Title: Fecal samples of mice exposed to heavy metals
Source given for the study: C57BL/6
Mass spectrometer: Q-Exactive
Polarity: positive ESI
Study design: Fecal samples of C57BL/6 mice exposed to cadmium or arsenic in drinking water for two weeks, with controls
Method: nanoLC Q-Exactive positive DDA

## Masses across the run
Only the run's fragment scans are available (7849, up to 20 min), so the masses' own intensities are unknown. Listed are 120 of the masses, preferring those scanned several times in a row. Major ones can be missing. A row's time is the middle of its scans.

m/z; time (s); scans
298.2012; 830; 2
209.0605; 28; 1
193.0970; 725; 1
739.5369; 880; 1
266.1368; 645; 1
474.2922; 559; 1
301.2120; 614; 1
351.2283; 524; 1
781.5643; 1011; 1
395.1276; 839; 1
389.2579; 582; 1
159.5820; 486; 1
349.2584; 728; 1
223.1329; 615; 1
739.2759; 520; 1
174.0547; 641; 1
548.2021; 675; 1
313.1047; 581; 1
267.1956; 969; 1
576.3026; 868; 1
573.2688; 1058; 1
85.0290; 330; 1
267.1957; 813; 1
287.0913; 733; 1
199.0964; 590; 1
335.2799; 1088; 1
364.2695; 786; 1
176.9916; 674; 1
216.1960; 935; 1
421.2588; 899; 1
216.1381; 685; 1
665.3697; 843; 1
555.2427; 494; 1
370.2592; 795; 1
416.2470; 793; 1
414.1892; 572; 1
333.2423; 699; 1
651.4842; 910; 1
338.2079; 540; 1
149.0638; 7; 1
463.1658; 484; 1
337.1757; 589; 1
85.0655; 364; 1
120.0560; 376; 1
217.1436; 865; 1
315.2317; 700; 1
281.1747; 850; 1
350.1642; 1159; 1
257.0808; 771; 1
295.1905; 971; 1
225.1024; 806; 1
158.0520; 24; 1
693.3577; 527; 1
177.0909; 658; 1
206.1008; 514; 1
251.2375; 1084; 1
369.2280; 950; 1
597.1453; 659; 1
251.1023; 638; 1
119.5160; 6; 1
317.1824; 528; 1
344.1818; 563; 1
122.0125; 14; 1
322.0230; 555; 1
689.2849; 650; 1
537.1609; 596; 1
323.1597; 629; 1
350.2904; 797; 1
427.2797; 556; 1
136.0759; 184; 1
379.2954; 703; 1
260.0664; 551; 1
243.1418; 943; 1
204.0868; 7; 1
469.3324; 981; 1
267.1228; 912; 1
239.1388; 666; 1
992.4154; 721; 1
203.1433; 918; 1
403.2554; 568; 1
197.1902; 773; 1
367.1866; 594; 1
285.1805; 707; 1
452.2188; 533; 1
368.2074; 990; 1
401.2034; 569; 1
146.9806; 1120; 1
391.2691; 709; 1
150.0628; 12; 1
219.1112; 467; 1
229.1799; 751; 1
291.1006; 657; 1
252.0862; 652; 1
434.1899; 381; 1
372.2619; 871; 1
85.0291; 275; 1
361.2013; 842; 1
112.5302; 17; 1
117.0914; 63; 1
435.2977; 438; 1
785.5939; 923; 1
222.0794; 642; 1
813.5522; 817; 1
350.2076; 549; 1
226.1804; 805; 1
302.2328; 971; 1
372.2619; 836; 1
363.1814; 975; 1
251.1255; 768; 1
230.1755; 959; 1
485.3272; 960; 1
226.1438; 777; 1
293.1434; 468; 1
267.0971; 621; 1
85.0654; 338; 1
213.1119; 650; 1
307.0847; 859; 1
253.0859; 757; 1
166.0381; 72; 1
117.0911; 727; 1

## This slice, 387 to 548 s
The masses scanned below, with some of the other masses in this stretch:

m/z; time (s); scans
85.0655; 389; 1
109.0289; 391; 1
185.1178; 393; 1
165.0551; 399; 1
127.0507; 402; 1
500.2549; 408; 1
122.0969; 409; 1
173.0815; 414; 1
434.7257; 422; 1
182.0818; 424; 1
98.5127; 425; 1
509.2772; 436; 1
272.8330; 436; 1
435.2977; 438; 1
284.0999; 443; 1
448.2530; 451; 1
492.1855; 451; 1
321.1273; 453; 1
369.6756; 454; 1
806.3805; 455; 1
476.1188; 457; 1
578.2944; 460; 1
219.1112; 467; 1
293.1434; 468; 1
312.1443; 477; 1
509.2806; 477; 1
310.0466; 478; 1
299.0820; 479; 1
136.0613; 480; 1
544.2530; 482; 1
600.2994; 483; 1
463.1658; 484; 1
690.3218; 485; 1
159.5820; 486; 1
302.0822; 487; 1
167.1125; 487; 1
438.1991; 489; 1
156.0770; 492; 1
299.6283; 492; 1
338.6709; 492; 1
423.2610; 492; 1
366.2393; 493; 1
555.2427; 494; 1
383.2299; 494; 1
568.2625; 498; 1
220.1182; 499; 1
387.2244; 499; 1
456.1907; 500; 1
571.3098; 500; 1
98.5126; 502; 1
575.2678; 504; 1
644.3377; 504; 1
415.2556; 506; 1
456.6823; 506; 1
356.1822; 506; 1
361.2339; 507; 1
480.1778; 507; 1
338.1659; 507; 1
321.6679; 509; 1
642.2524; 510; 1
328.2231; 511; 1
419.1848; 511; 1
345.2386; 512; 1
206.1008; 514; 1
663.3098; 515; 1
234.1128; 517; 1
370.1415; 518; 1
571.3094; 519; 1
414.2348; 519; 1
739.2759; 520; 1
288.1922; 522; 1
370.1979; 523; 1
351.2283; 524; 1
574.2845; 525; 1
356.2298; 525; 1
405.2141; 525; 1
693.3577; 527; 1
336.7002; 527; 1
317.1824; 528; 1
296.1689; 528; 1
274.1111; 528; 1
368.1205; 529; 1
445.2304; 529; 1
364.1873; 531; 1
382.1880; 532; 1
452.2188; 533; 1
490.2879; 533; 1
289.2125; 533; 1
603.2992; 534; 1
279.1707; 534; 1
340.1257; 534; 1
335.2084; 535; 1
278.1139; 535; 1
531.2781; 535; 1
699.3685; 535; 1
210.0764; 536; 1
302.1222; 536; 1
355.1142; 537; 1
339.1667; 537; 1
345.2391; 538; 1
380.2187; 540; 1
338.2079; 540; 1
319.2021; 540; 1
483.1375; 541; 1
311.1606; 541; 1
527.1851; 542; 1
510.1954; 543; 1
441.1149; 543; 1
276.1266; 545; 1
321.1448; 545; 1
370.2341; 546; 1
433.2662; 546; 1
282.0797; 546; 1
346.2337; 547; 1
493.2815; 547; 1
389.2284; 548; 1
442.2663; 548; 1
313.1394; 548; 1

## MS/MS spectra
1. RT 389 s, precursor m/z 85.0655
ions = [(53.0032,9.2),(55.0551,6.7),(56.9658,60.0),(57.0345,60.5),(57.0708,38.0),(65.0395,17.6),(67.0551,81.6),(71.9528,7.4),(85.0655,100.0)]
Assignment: C5H9O+; most likely C5H8O as [M+H]+. No structure assigned.
Peak assignments: 55.0551: C4H7+; 57.0345: C3H5O+; 57.0708: C4H9+; 67.0551: C5H7+; 85.0655: C5H9O+ (precursor)
Candidates for C5H8O [M+H]+, with the chance of each: Cyclopentanone, O=C1CCCC1, p=0.42; other, p=0.58

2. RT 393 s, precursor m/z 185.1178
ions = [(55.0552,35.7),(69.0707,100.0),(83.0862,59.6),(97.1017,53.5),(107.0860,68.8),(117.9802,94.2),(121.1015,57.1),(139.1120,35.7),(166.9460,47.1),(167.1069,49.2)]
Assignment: C10H17O3+; most likely C10H16O3 as [M+H]+. No structure assigned.
Peak assignments: 55.0552: C4H7+; 69.0707: C5H9+; 83.0862: C6H11+; 97.1017: C7H13+; 107.0860: C8H11+; 121.1015: C9H13+; 139.1120: C9H15O+; 167.1069: C10H15O2+

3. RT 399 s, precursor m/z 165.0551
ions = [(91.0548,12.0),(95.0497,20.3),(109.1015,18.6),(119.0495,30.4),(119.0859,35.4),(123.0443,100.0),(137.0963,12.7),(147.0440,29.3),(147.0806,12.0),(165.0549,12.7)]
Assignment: The ion is C9H9O3+.
Peak assignments: 91.0548: C7H7+; 95.0497: C6H7O+; 119.0495: C8H7O+; 123.0443: C7H7O2+; 147.0440: C9H7O2+; 165.0549: C9H9O3+ (precursor)

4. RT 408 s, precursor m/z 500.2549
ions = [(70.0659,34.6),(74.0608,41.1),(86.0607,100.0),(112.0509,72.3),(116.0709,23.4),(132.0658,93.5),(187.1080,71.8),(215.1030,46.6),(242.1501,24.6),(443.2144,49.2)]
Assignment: Tentative formulas, best first: C30H34N3O4+, score 0.22. By mass alone: 132.0658 C5H10NO3+, 116.0709 C5H10NO2+, 112.0509 C4H6N3O+, 86.0607 C4H8NO+, 74.0608 C3H8NO+, 70.0659 C4H8N+.

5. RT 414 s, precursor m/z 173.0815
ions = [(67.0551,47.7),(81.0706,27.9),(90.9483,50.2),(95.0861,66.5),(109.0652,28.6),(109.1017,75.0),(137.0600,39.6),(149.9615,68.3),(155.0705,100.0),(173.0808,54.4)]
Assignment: The ion is C8H13O4+. Possibly formed in the source.
Peak assignments: 67.0551: C5H7+; 81.0706: C6H9+; 95.0861: C7H11+; 109.0652: C7H9O+; 137.0600: C8H9O2+; 155.0705: C8H11O3+; 173.0808: C8H13O4+ (precursor)

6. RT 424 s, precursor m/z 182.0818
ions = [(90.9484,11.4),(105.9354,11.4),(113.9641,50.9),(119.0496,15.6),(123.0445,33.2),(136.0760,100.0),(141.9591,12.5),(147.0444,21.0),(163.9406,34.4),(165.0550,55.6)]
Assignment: Best structure, with high confidence: Tyrosine, NC(Cc1ccc(O)cc1)C(=O)O (C9H11NO3, [M+H]+). Class: Carboxylic acids and derivatives.
Peak assignments: 119.0496: C8H7O+; 123.0445: C7H7O2+; 136.0760: C8H10NO+ tyrosine immonium; 147.0444: C9H7O2+; 165.0550: C9H9O3+
Candidates for C9H11NO3 [M+H]+, with the chance of each: Tyrosine, NC(Cc1ccc(O)cc1)C(=O)O, p=0.90; other, p=0.10

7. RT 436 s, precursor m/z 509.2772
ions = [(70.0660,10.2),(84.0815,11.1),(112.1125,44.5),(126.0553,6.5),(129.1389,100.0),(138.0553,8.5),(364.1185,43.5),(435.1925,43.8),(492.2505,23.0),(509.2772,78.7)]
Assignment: C28H37N4O5+; most likely C28H36N4O5 as [M+H]+. No structure assigned.
Peak assignments: 70.0660: C4H8N+; 84.0815: C5H10N+; 112.1125: C7H14N+; 126.0553: C6H8NO2+; 129.1389: C7H17N2+; 138.0553: C7H8NO2+; 364.1185: C21H18NO5+; 435.1925: C25H27N2O5+; 492.2505: C28H34N3O5+; 509.2772: C28H37N4O5+ (precursor)

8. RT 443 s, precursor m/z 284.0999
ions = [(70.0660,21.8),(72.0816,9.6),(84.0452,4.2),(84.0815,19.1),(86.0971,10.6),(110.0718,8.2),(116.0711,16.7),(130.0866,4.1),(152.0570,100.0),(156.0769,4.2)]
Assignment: [M+H]+ of C10H13N5O5; best candidate, uncertain: Guanosine, Nc1nc2c(ncn2C2OC(CO)C(O)C2O)c(=O)[nH]1. Class: Purine nucleosides.
Peak assignments: 70.0660: C4H8N+; 72.0816: C4H10N+; 84.0452: C4H6NO+; 84.0815: C5H10N+; 110.0718: C5H8N3+; 116.0711: C5H10NO2+; 130.0866: C6H12NO2+; 152.0570: C5H6N5O+; 156.0769: C6H10N3O2+
Candidates for C10H13N5O5 [M+H]+, with the chance of each: Guanosine, Nc1nc2c(ncn2C2OC(CO)C(O)C2O)c(=O)[nH]1, p=0.64; other, p=0.36

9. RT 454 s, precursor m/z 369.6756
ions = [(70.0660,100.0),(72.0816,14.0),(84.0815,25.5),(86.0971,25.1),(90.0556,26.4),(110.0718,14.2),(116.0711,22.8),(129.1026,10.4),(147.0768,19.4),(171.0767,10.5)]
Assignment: By mass alone: 147.0768 C5H11N2O3+, 116.0711 C5H10NO2+, 90.0556 C3H8NO2+, 86.0971 C5H12N+, 84.0815 C5H10N+, 72.0816 C4H10N+, 70.0660 C4H8N+.

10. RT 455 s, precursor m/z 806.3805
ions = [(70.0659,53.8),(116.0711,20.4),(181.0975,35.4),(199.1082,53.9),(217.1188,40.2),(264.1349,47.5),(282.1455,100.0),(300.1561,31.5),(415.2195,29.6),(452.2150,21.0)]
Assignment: By mass alone: 116.0711 C5H10NO2+, 70.0659 C4H8N+.

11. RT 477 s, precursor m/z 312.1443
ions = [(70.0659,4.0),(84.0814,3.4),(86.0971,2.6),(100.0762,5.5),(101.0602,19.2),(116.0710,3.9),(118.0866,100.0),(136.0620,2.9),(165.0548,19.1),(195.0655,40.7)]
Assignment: Tentative composition C15H22NO6+.
Peak assignments: 70.0659: C4H8N+; 100.0762: C5H10NO+; 101.0602: C5H9O2+; 118.0866: C5H12NO2+; 165.0548: C9H9O3+; 195.0655: C10H11O4+

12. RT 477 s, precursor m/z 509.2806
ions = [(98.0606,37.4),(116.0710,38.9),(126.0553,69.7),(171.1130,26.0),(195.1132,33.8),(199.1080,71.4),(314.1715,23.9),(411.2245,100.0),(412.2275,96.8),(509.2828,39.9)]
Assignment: C24H38N5O7+; most likely C24H37N5O7 as [M+H]+. No structure assigned. Class: Polypeptides. What was isolated is the M+1 isotope of that ion.

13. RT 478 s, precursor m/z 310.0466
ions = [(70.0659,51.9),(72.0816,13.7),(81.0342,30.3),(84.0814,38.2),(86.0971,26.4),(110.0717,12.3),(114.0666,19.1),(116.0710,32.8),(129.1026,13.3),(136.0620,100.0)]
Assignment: Tentative formulas, best first: C7H14N5O5P2+, score 0.10. By mass alone: 114.0666 C4H8N3O+, 86.0971 C5H12N+, 84.0814 C5H10N+, 81.0342 C5H5O+, 72.0816 C4H10N+, 70.0659 C4H8N+.

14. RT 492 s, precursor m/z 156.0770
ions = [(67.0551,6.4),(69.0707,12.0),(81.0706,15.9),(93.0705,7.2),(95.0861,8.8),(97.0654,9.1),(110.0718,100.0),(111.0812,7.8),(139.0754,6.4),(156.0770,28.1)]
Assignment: The ion is C6H10N3O2+.
Peak assignments: 67.0551: C5H7+; 69.0707: C5H9+; 110.0718: C5H8N3+; 156.0770: C6H10N3O2+ (precursor)

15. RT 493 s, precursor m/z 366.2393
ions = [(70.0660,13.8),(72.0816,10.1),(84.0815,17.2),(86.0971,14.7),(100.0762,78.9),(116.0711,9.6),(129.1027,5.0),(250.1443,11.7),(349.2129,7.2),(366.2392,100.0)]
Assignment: C19H32N3O4+; most likely C19H31N3O4 as [M+H]+. No structure assigned.
Peak assignments: 70.0660: C4H8N+; 72.0816: C4H10N+; 84.0815: C5H10N+; 86.0971: C5H12N+; 100.0762: C5H10NO+; 116.0711: C5H10NO2+; 129.1027: C6H13N2O+; 250.1443: C14H20NO3+; 349.2129: C19H29N2O4+; 366.2392: C19H32N3O4+ (precursor)
Candidates for C19H31N3O4 [M+H]+, with the chance of each: COc1cc(CCC(=O)NCCCCNCCCNC(C)=O)ccc1O (in silico), p=0.21; other, p=0.79

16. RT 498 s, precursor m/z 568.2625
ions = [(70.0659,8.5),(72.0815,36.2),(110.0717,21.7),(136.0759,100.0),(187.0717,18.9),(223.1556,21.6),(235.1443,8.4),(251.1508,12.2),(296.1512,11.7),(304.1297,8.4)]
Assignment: C25H38N5O10+; most likely C25H37N5O10 as [M+H]+. No structure assigned.
Peak assignments: 70.0659: C4H8N+; 72.0815: C4H10N+; 110.0717: C5H8N3+; 136.0759: C8H10NO+; 187.0717: C7H11N2O4+; 235.1443: C13H19N2O2+; 304.1297: C15H18N3O4+
Candidates for C25H37N5O10 [M+H]+, with the chance of each: CC(C)C(NC(=O)C(Cc1ccc(O)cc1)NC(=O)CNC(=O)C(N)CCC(=O)O)C(=O)NC(C(=O)O)C(C)O (in silico), p=0.13; other, p=0.87

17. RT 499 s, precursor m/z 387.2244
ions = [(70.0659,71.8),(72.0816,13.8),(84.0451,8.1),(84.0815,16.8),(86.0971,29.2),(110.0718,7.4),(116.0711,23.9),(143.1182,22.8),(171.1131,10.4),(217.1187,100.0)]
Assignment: C17H31N4O6+; most likely C17H30N4O6 as [M+H]+. No structure assigned. Class: Polypeptides.
Peak assignments: 70.0659: C4H8N+; 72.0816: C4H10N+; 84.0451: C4H6NO+; 84.0815: C5H10N+; 86.0971: C5H12N+; 110.0718: C5H8N3+; 116.0711: C5H10NO2+; 143.1182: C7H15N2O+; 171.1131: C8H15N2O2+; 217.1187: C9H17N2O4+
Candidates for C17H30N4O6 [M+H]+, with the chance of each: CCC(C)C(NC(=O)CN)C(=O)N1CCCC1C(=O)NC(C(=O)O)C(C)O (in silico), p=0.07; CC(C)CC(NC(=O)CN)C(=O)N1CCCC1C(=O)NC(C(=O)O)C(C)O (in silico), p=0.03; other, p=0.90

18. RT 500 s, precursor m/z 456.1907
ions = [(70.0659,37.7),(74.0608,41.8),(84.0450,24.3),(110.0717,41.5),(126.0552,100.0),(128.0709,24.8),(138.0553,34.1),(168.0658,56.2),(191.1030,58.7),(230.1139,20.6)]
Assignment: By mass alone: 110.0717 C5H8N3+, 84.0450 C4H6NO+, 74.0608 C3H8NO+, 70.0659 C4H8N+.

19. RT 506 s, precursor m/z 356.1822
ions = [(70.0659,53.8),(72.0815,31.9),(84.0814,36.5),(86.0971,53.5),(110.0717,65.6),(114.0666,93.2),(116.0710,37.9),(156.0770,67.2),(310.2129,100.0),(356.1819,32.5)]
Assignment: C16H26N3O6+; most likely C16H25N3O6 as [M+H]+. No structure assigned.
Peak assignments: 70.0659: C4H8N+; 72.0815: C4H10N+; 84.0814: C5H10N+; 86.0971: C5H12N+; 110.0717: C5H8N3+; 114.0666: C4H8N3O+; 116.0710: C5H10NO2+; 156.0770: C6H10N3O2+; 356.1819: C16H26N3O6+ (precursor)

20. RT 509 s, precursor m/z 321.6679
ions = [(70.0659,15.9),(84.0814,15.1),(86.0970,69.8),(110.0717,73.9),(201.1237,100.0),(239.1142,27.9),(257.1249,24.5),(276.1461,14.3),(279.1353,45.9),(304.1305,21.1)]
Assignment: By mass alone: 110.0717 C5H8N3+, 86.0970 C5H12N+, 84.0814 C5H10N+, 70.0659 C4H8N+.

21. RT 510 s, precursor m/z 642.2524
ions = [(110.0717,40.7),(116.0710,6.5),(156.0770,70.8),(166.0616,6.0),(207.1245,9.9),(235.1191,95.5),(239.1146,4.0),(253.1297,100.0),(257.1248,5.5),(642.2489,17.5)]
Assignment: C29H36N7O10+; most likely C29H35N7O10 as [M+H]+. No structure assigned. Class: Polypeptides.
Peak assignments: 110.0717: C5H8N3+; 116.0710: C5H10NO2+; 156.0770: C6H10N3O2+; 166.0616: C7H8N3O2+; 642.2489: C29H36N7O10+ (precursor)
Candidates for C29H35N7O10 [M+H]+, with the chance of each: O=C(O)CC(NC(=O)C(Cc1ccc(O)cc1)NC(=O)C1CCC(=O)N1)C(=O)N1CCCC1C(=O)NC(Cc1cnc[nH]1)C(=O)O (in silico), p=0.15; O=C(O)CC(NC(=O)C1CCC(=O)N1)C(=O)NC(Cc1ccc(O)cc1)C(=O)N1CCCC1C(=O)NC(Cc1cnc[nH]1)C(=O)O (in silico), p=0.08; other, p=0.77

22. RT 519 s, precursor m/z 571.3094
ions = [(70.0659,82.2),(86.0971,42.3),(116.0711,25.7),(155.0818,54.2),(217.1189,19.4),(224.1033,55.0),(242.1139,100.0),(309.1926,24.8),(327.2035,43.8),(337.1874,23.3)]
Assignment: C25H43N6O9+; most likely C25H42N6O9 as [M+H]+. No structure assigned. Class: Polypeptides.
Peak assignments: 70.0659: C4H8N+; 86.0971: C5H12N+; 116.0711: C5H10NO2+; 155.0818: C7H11N2O2+; 217.1189: C9H17N2O4+; 224.1033: C10H14N3O3+; 242.1139: C10H16N3O4+

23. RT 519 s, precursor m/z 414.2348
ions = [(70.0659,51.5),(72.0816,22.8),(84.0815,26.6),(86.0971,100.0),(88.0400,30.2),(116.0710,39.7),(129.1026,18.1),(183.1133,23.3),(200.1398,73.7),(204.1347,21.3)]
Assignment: C18H32N5O6+; most likely C18H31N5O6 as [M+H]+. No structure assigned. Class: Polypeptides.
Peak assignments: 70.0659: C4H8N+; 72.0816: C4H10N+; 84.0815: C5H10N+; 86.0971: C5H12N+; 88.0400: C3H6NO2+; 116.0710: C5H10NO2+; 129.1026: C6H13N2O+; 183.1133: C9H15N2O2+; 200.1398: C9H18N3O2+; 204.1347: C8H18N3O3+

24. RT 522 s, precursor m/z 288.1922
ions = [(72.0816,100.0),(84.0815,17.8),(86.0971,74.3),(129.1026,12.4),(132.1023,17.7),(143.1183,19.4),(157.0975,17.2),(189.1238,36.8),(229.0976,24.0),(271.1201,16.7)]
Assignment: C13H26N3O4+; most likely C13H25N3O4 as [M+H]+. No structure assigned. Class: Polypeptides.
Peak assignments: 72.0816: C4H10N+; 84.0815: C5H10N+; 86.0971: C5H12N+; 129.1026: C6H13N2O+; 132.1023: C6H14NO2+; 143.1183: C7H15N2O+; 157.0975: C7H13N2O2+; 189.1238: C8H17N2O3+
Candidates for C13H25N3O4 [M+H]+, with the chance of each: Val-Gly-Ile, CCC(C)C(NC(=O)CNC(=O)C(N)C(C)C)C(=O)O, p=0.27; Val-Gly-Leu, CC(C)CC(NC(=O)CNC(=O)C(N)C(C)C)C(=O)O, p=0.09; other, p=0.64

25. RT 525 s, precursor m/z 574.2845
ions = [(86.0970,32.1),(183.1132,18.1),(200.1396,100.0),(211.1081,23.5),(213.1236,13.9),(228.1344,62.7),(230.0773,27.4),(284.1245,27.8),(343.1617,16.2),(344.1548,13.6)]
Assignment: C23H40N7O10+; most likely C23H39N7O10 as [M+H]+. No structure assigned.
Peak assignments: 86.0970: C5H12N+; 183.1132: C9H15N2O2+; 200.1396: C9H18N3O2+; 211.1081: C10H15N2O3+; 213.1236: C10H17N2O3+; 228.1344: C10H18N3O3+; 230.0773: C8H12N3O5+; 284.1245: C12H18N3O5+

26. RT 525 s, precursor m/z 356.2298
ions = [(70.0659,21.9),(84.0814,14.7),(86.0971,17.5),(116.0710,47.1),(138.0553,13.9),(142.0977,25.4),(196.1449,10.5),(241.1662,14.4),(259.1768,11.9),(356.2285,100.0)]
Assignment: C16H30N5O4+; most likely C16H29N5O4 as [M+H]+. No structure assigned. Class: Carboxylic acids and derivatives.
Peak assignments: 70.0659: C4H8N+; 84.0814: C5H10N+; 86.0971: C5H12N+; 116.0710: C5H10NO2+; 138.0553: C7H8NO2+; 142.0977: C6H12N3O+; 196.1449: C10H18N3O+; 241.1662: C11H21N4O2+; 259.1768: C11H23N4O3+; 356.2285: C16H30N5O4+ (precursor)
Candidates for C16H29N5O4 [M+H]+, with the chance of each: CC(C)C(NC(=O)CCCCN=C(N)N)C(=O)N1CCCC1C(=O)O (in silico), p=0.13; other, p=0.87

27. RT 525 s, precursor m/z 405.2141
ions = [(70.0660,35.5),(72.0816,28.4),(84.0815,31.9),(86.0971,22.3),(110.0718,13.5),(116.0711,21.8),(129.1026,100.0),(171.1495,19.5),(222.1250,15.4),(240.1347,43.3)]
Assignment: [M+H-H2O]+ of C20H30N4O6; a weak lead is Glu-Lys-Phe, NCCCCC(NC(=O)C(N)CCC(=O)O)C(=O)NC(Cc1ccccc1)C(=O)O or something close to it.
Peak assignments: 70.0660: C4H8N+; 72.0816: C4H10N+; 84.0815: C5H10N+; 86.0971: C5H12N+; 110.0718: C5H8N3+; 116.0711: C5H10NO2+; 129.1026: C6H13N2O+; 171.1495: C9H19N2O+; 222.1250: C11H16N3O2+; 240.1347: C11H18N3O3+

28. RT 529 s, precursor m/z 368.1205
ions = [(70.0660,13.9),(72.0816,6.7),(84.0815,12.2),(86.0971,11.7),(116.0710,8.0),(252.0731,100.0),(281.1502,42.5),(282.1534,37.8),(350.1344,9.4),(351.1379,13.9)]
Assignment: C14H18N5O7+; most likely C14H17N5O7 as [M+H]+. No structure assigned.
Peak assignments: 70.0660: C4H8N+; 72.0816: C4H10N+; 84.0815: C5H10N+; 86.0971: C5H12N+; 116.0710: C5H10NO2+; 252.0731: C9H10N5O4+
Candidates for C14H17N5O7 [M+H]+, with the chance of each: O=C(O)CC(Nc1ncnc2c1ncn2C1CC(O)C(CO)O1)C(=O)O (in silico), p=0.22; other, p=0.78

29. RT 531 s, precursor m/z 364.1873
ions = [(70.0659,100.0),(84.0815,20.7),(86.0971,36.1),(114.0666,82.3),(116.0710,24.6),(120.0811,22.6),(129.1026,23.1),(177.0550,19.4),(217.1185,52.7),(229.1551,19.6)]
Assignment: The ion is C18H26N3O5+. Another ion of the same compound would help confirm this.
Peak assignments: 70.0659: C4H8N+; 84.0815: C5H10N+; 86.0971: C5H12N+; 114.0666: C4H8N3O+; 120.0811: C8H10N+; 129.1026: C6H13N2O+; 177.0550: C10H9O3+; 217.1185: C9H17N2O4+; 229.1551: C11H21N2O3+

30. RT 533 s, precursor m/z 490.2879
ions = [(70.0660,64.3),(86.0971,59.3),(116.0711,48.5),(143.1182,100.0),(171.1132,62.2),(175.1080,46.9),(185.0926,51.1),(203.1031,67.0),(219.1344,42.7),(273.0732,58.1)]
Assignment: C21H40N5O8+; most likely C21H39N5O8 as [M+H]+. No structure assigned. Class: Carboxylic acids and derivatives.
Peak assignments: 70.0660: C4H8N+; 86.0971: C5H12N+; 116.0711: C5H10NO2+; 143.1182: C7H15N2O+; 171.1132: C8H15N2O2+; 175.1080: C7H15N2O3+; 185.0926: C8H13N2O3+; 203.1031: C8H15N2O4+; 219.1344: C9H19N2O4+; 273.0732: C10H13N2O7+

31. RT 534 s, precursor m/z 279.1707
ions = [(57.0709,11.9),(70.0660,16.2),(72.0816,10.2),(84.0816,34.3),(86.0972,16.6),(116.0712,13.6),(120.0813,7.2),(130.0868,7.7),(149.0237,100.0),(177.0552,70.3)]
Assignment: C15H23N2O3+; most likely C15H22N2O3 as [M+H]+. No structure assigned.
Peak assignments: 57.0709: C4H9+; 70.0660: C4H8N+; 72.0816: C4H10N+; 84.0816: C5H10N+; 86.0972: C5H12N+; 116.0712: C5H10NO2+; 120.0813: C8H10N+; 130.0868: C6H12NO2+; 149.0237: C8H5O3+; 177.0552: C10H9O3+
Candidates for C15H22N2O3 [M+H]+, with the chance of each: Feruloylcadaverine, COc1cc(C=CC(=O)NCCCCCN)ccc1O, p=0.22; other, p=0.78

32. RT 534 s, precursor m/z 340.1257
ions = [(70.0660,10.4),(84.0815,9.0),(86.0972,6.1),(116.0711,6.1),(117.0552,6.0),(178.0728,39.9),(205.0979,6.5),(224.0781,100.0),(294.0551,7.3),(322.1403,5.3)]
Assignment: C13H18N5O6+; most likely C13H17N5O6 as [M+H]+. No structure assigned. Class: Purine nucleosides.
Peak assignments: 70.0660: C4H8N+; 84.0815: C5H10N+; 86.0972: C5H12N+; 116.0711: C5H10NO2+; 117.0552: C5H9O3+; 178.0728: C7H8N5O+; 205.0979: C11H13N2O2+; 224.0781: C8H10N5O3+
Candidates for C13H17N5O6 [M+H]+, with the chance of each: CC(Nc1nc2c(ncn2C2CC(O)C(CO)O2)c(=O)[nH]1)C(=O)O, p=0.34; other, p=0.66

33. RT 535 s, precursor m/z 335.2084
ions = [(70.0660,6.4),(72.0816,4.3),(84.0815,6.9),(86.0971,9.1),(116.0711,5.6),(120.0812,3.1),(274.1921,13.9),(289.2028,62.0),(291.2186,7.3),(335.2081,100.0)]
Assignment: Formula C17H26N4O3 ([M+H]+), rings plus double bonds: 7. No structure assigned.
Peak assignments: 70.0660: C4H8N+; 72.0816: C4H10N+; 84.0815: C5H10N+; 86.0971: C5H12N+; 116.0711: C5H10NO2+; 120.0812: C8H10N+; 274.1921: C16H24N3O+; 289.2028: C16H25N4O+; 291.2186: C16H27N4O+; 335.2081: C17H27N4O3+ (precursor)

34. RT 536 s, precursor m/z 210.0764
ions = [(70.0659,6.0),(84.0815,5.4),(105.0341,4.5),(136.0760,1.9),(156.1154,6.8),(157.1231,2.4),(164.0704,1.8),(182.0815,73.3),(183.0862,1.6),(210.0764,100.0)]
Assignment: C10H12NO4+; most likely C10H11NO4 as [M+H]+. No structure assigned.
Peak assignments: 70.0659: C4H8N+; 105.0341: C7H5O+; 182.0815: C9H12NO3+; 210.0764: C10H12NO4+ (precursor)

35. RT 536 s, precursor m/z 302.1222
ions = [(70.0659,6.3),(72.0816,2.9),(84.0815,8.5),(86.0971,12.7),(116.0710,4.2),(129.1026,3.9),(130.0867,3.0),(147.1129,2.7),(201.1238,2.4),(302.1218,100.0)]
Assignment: By mass alone: 147.1129 C6H15N2O2+, 116.0710 C5H10NO2+, 86.0971 C5H12N+, 84.0815 C5H10N+, 72.0816 C4H10N+, 70.0659 C4H8N+.

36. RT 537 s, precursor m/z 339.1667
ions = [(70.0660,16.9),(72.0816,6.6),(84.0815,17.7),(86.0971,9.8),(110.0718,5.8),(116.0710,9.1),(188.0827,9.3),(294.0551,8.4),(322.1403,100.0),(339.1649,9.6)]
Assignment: Ion C15H23N4O5+; neutral C15H22N4O5, RDBE 7; structure open.
Peak assignments: 70.0660: C4H8N+; 72.0816: C4H10N+; 84.0815: C5H10N+; 86.0971: C5H12N+; 110.0718: C5H8N3+; 116.0710: C5H10NO2+; 188.0827: C10H10N3O+; 322.1403: C15H20N3O5+; 339.1649: C15H23N4O5+ (precursor)

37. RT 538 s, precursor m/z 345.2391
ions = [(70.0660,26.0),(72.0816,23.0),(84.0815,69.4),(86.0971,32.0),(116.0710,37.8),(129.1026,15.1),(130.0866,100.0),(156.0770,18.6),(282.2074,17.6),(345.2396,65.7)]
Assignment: C17H33N2O5+; most likely C17H32N2O5 as [M+H]+. No structure assigned.
Peak assignments: 70.0660: C4H8N+; 72.0816: C4H10N+; 84.0815: C5H10N+; 86.0971: C5H12N+; 116.0710: C5H10NO2+; 129.1026: C6H13N2O+; 130.0866: C6H12NO2+; 282.2074: C16H28NO3+; 345.2396: C17H33N2O5+ (precursor)
Candidates for C17H32N2O5 [M+H]+, with the chance of each: NCCCCC(NC(=O)CCCCCCCCCC(=O)O)C(=O)O (in silico), p=0.07; NC(CCCCNC(=O)CCCCCCCCCC(=O)O)C(=O)O (in silico), p=0.03; other, p=0.90

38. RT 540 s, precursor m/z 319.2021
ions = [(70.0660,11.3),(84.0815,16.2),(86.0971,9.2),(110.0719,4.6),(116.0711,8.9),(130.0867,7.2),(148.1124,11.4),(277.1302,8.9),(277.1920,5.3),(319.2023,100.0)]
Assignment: Level 4: C18H26N2O3 | [M+H]+.
Peak assignments: 70.0660: C4H8N+; 84.0815: C5H10N+; 86.0971: C5H12N+; 116.0711: C5H10NO2+; 130.0867: C6H12NO2+; 148.1124: C10H14N+; 277.1920: C16H25N2O2+; 319.2023: C18H27N2O3+ (precursor)

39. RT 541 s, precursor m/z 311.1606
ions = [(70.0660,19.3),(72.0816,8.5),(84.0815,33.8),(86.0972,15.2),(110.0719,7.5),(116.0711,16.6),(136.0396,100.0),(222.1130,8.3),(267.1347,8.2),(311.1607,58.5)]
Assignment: Tentative composition C15H23N2O5+. This spectrum alone may not be enough to confirm it.
Peak assignments: 70.0660: C4H8N+; 72.0816: C4H10N+; 84.0815: C5H10N+; 86.0972: C5H12N+; 116.0711: C5H10NO2+; 136.0396: C7H6NO2+; 222.1130: C12H16NO3+; 267.1347: C13H19N2O4+; 311.1607: C15H23N2O5+ (precursor)

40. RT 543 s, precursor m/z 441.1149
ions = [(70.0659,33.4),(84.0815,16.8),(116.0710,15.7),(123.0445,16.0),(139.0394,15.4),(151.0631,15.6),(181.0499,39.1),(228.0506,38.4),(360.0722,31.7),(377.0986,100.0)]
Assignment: Tentative formulas, best first: C18H21N2O11+, score 0.78; C19H25N2O6S2+, score 0.08. Top candidate: [M+H]+ of C18H20N2O11. Assuming C18H21N2O11+: peaks explained: 377.0986 C17H17N2O8+, 360.0722 C17H14NO8+, 228.0506 C9H10NO6+, 181.0499 C9H9O4+, 139.0394 C7H7O3+, 123.0445 C7H7O2+, 116.0710 C5H10NO2+, 84.0815 C5H10N+, 70.0659 C4H8N+. Mass differences fit CH2O2 + H2O to 377.0986.

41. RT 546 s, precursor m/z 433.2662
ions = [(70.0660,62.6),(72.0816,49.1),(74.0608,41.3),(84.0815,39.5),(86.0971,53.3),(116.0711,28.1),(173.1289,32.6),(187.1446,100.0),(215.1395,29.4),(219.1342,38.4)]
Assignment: C19H37N4O7+; most likely C19H36N4O7 as [M+H]+. No structure assigned.
Peak assignments: 70.0660: C4H8N+; 72.0816: C4H10N+; 74.0608: C3H8NO+; 84.0815: C5H10N+; 86.0971: C5H12N+; 116.0711: C5H10NO2+; 173.1289: C8H17N2O2+; 187.1446: C9H19N2O2+; 215.1395: C10H19N2O3+; 219.1342: C9H19N2O4+

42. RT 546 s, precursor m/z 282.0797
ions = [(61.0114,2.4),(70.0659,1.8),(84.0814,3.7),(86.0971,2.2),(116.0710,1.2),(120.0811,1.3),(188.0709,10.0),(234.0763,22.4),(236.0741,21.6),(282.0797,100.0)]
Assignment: Tentative composition C13H16NO4S+.
Peak assignments: 61.0114: C2H5S+; 70.0659: C4H8N+; 84.0814: C5H10N+; 86.0971: C5H12N+; 116.0710: C5H10NO2+; 120.0811: C8H10N+; 188.0709: C11H10NO2+; 234.0763: C12H12NO4+; 236.0741: C12H14NO2S+; 282.0797: C13H16NO4S+ (precursor)

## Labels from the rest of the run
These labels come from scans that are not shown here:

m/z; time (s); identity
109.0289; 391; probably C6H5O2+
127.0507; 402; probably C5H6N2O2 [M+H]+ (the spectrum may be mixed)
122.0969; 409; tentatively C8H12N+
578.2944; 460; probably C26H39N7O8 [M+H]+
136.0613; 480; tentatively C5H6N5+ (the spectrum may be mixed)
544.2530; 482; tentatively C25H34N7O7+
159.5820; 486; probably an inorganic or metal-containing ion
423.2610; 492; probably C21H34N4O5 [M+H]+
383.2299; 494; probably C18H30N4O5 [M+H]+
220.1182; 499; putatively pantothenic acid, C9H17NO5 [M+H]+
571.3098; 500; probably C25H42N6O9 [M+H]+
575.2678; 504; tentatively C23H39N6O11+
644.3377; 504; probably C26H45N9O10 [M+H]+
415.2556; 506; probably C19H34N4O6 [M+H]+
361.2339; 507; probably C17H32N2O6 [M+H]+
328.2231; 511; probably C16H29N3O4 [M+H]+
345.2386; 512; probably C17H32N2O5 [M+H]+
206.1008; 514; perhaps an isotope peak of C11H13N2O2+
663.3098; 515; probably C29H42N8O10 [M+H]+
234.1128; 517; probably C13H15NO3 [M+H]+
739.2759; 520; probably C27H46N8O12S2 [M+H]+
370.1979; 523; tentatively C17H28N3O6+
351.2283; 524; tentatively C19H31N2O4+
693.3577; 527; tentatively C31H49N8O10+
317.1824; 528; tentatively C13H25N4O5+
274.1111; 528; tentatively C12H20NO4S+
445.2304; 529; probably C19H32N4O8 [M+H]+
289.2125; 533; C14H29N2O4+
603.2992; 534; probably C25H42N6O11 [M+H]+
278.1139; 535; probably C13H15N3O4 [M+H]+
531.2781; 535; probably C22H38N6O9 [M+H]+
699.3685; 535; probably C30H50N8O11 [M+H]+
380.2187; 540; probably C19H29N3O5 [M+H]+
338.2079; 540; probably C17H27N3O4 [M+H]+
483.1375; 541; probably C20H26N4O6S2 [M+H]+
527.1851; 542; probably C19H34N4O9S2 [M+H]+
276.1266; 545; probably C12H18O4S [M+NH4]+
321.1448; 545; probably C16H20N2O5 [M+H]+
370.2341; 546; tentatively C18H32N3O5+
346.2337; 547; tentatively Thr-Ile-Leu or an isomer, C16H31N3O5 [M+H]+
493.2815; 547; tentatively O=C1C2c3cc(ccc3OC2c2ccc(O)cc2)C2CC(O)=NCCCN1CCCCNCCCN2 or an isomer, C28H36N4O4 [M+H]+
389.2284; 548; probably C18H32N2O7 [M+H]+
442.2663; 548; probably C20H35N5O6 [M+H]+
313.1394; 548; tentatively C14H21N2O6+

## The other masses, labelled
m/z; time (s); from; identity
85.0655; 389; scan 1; probably C5H8O [M+H]+
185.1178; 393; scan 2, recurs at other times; probably C10H16O3 [M+H]+ (perhaps background, or a peak's tail)
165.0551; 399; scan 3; C9H9O3+
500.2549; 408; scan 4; unknown
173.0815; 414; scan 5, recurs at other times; C8H13O4+ (perhaps background, or a peak's tail)
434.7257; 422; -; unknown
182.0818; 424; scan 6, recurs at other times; Tyrosine, C9H11NO3 [M+H]+ (perhaps background, or a peak's tail)
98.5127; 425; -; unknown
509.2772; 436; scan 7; probably C28H36N4O5 [M+H]+
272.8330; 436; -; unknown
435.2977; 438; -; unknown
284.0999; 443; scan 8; tentatively Guanosine, C10H13N5O5 [M+H]+
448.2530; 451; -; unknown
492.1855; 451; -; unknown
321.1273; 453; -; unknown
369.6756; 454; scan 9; unknown
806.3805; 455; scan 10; unknown
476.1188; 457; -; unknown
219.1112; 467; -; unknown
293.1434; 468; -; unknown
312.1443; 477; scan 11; tentatively C15H22NO6+
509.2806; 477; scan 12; perhaps an isotope peak of C24H38N5O7+
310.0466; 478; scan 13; unknown
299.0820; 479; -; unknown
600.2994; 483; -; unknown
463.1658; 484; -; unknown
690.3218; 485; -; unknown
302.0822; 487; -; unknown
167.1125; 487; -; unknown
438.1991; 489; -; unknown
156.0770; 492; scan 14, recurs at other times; C6H10N3O2+ (perhaps background, or a peak's tail)
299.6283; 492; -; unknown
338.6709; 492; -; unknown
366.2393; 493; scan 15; probably C19H31N3O4 [M+H]+
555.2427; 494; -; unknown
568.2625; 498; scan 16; probably C25H37N5O10 [M+H]+
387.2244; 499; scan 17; probably C17H30N4O6 [M+H]+
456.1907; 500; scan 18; unknown
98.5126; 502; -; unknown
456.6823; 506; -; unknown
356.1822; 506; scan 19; probably C16H25N3O6 [M+H]+
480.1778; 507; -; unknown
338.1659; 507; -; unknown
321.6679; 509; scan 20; unknown
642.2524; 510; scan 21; probably C29H35N7O10 [M+H]+
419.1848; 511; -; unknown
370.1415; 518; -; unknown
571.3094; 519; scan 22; probably C25H42N6O9 [M+H]+
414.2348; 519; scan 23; probably C18H31N5O6 [M+H]+
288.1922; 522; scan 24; probably C13H25N3O4 [M+H]+
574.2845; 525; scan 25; probably C23H39N7O10 [M+H]+
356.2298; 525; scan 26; probably C16H29N5O4 [M+H]+
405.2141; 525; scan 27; tentatively Glu-Lys-Phe or an isomer, C20H30N4O6 [M+H-H2O]+
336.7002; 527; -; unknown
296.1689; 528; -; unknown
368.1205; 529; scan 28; probably C14H17N5O7 [M+H]+
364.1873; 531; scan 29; probably C18H26N3O5+
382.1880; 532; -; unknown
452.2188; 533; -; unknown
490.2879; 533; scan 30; probably C21H39N5O8 [M+H]+
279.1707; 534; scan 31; probably C15H22N2O3 [M+H]+
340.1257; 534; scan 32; probably C13H17N5O6 [M+H]+
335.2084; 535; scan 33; probably C17H26N4O3 [M+H]+
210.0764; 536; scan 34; probably C10H11NO4 [M+H]+
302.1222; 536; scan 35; unknown
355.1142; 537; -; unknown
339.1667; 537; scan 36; C15H23N4O5+
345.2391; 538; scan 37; probably C17H32N2O5 [M+H]+
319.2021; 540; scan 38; probably C18H26N2O3 [M+H]+
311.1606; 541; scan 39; tentatively C15H23N2O5+
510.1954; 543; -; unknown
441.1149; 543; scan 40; unknown
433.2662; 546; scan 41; probably C19H36N4O7 [M+H]+
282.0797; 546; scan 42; tentatively C13H16NO4S+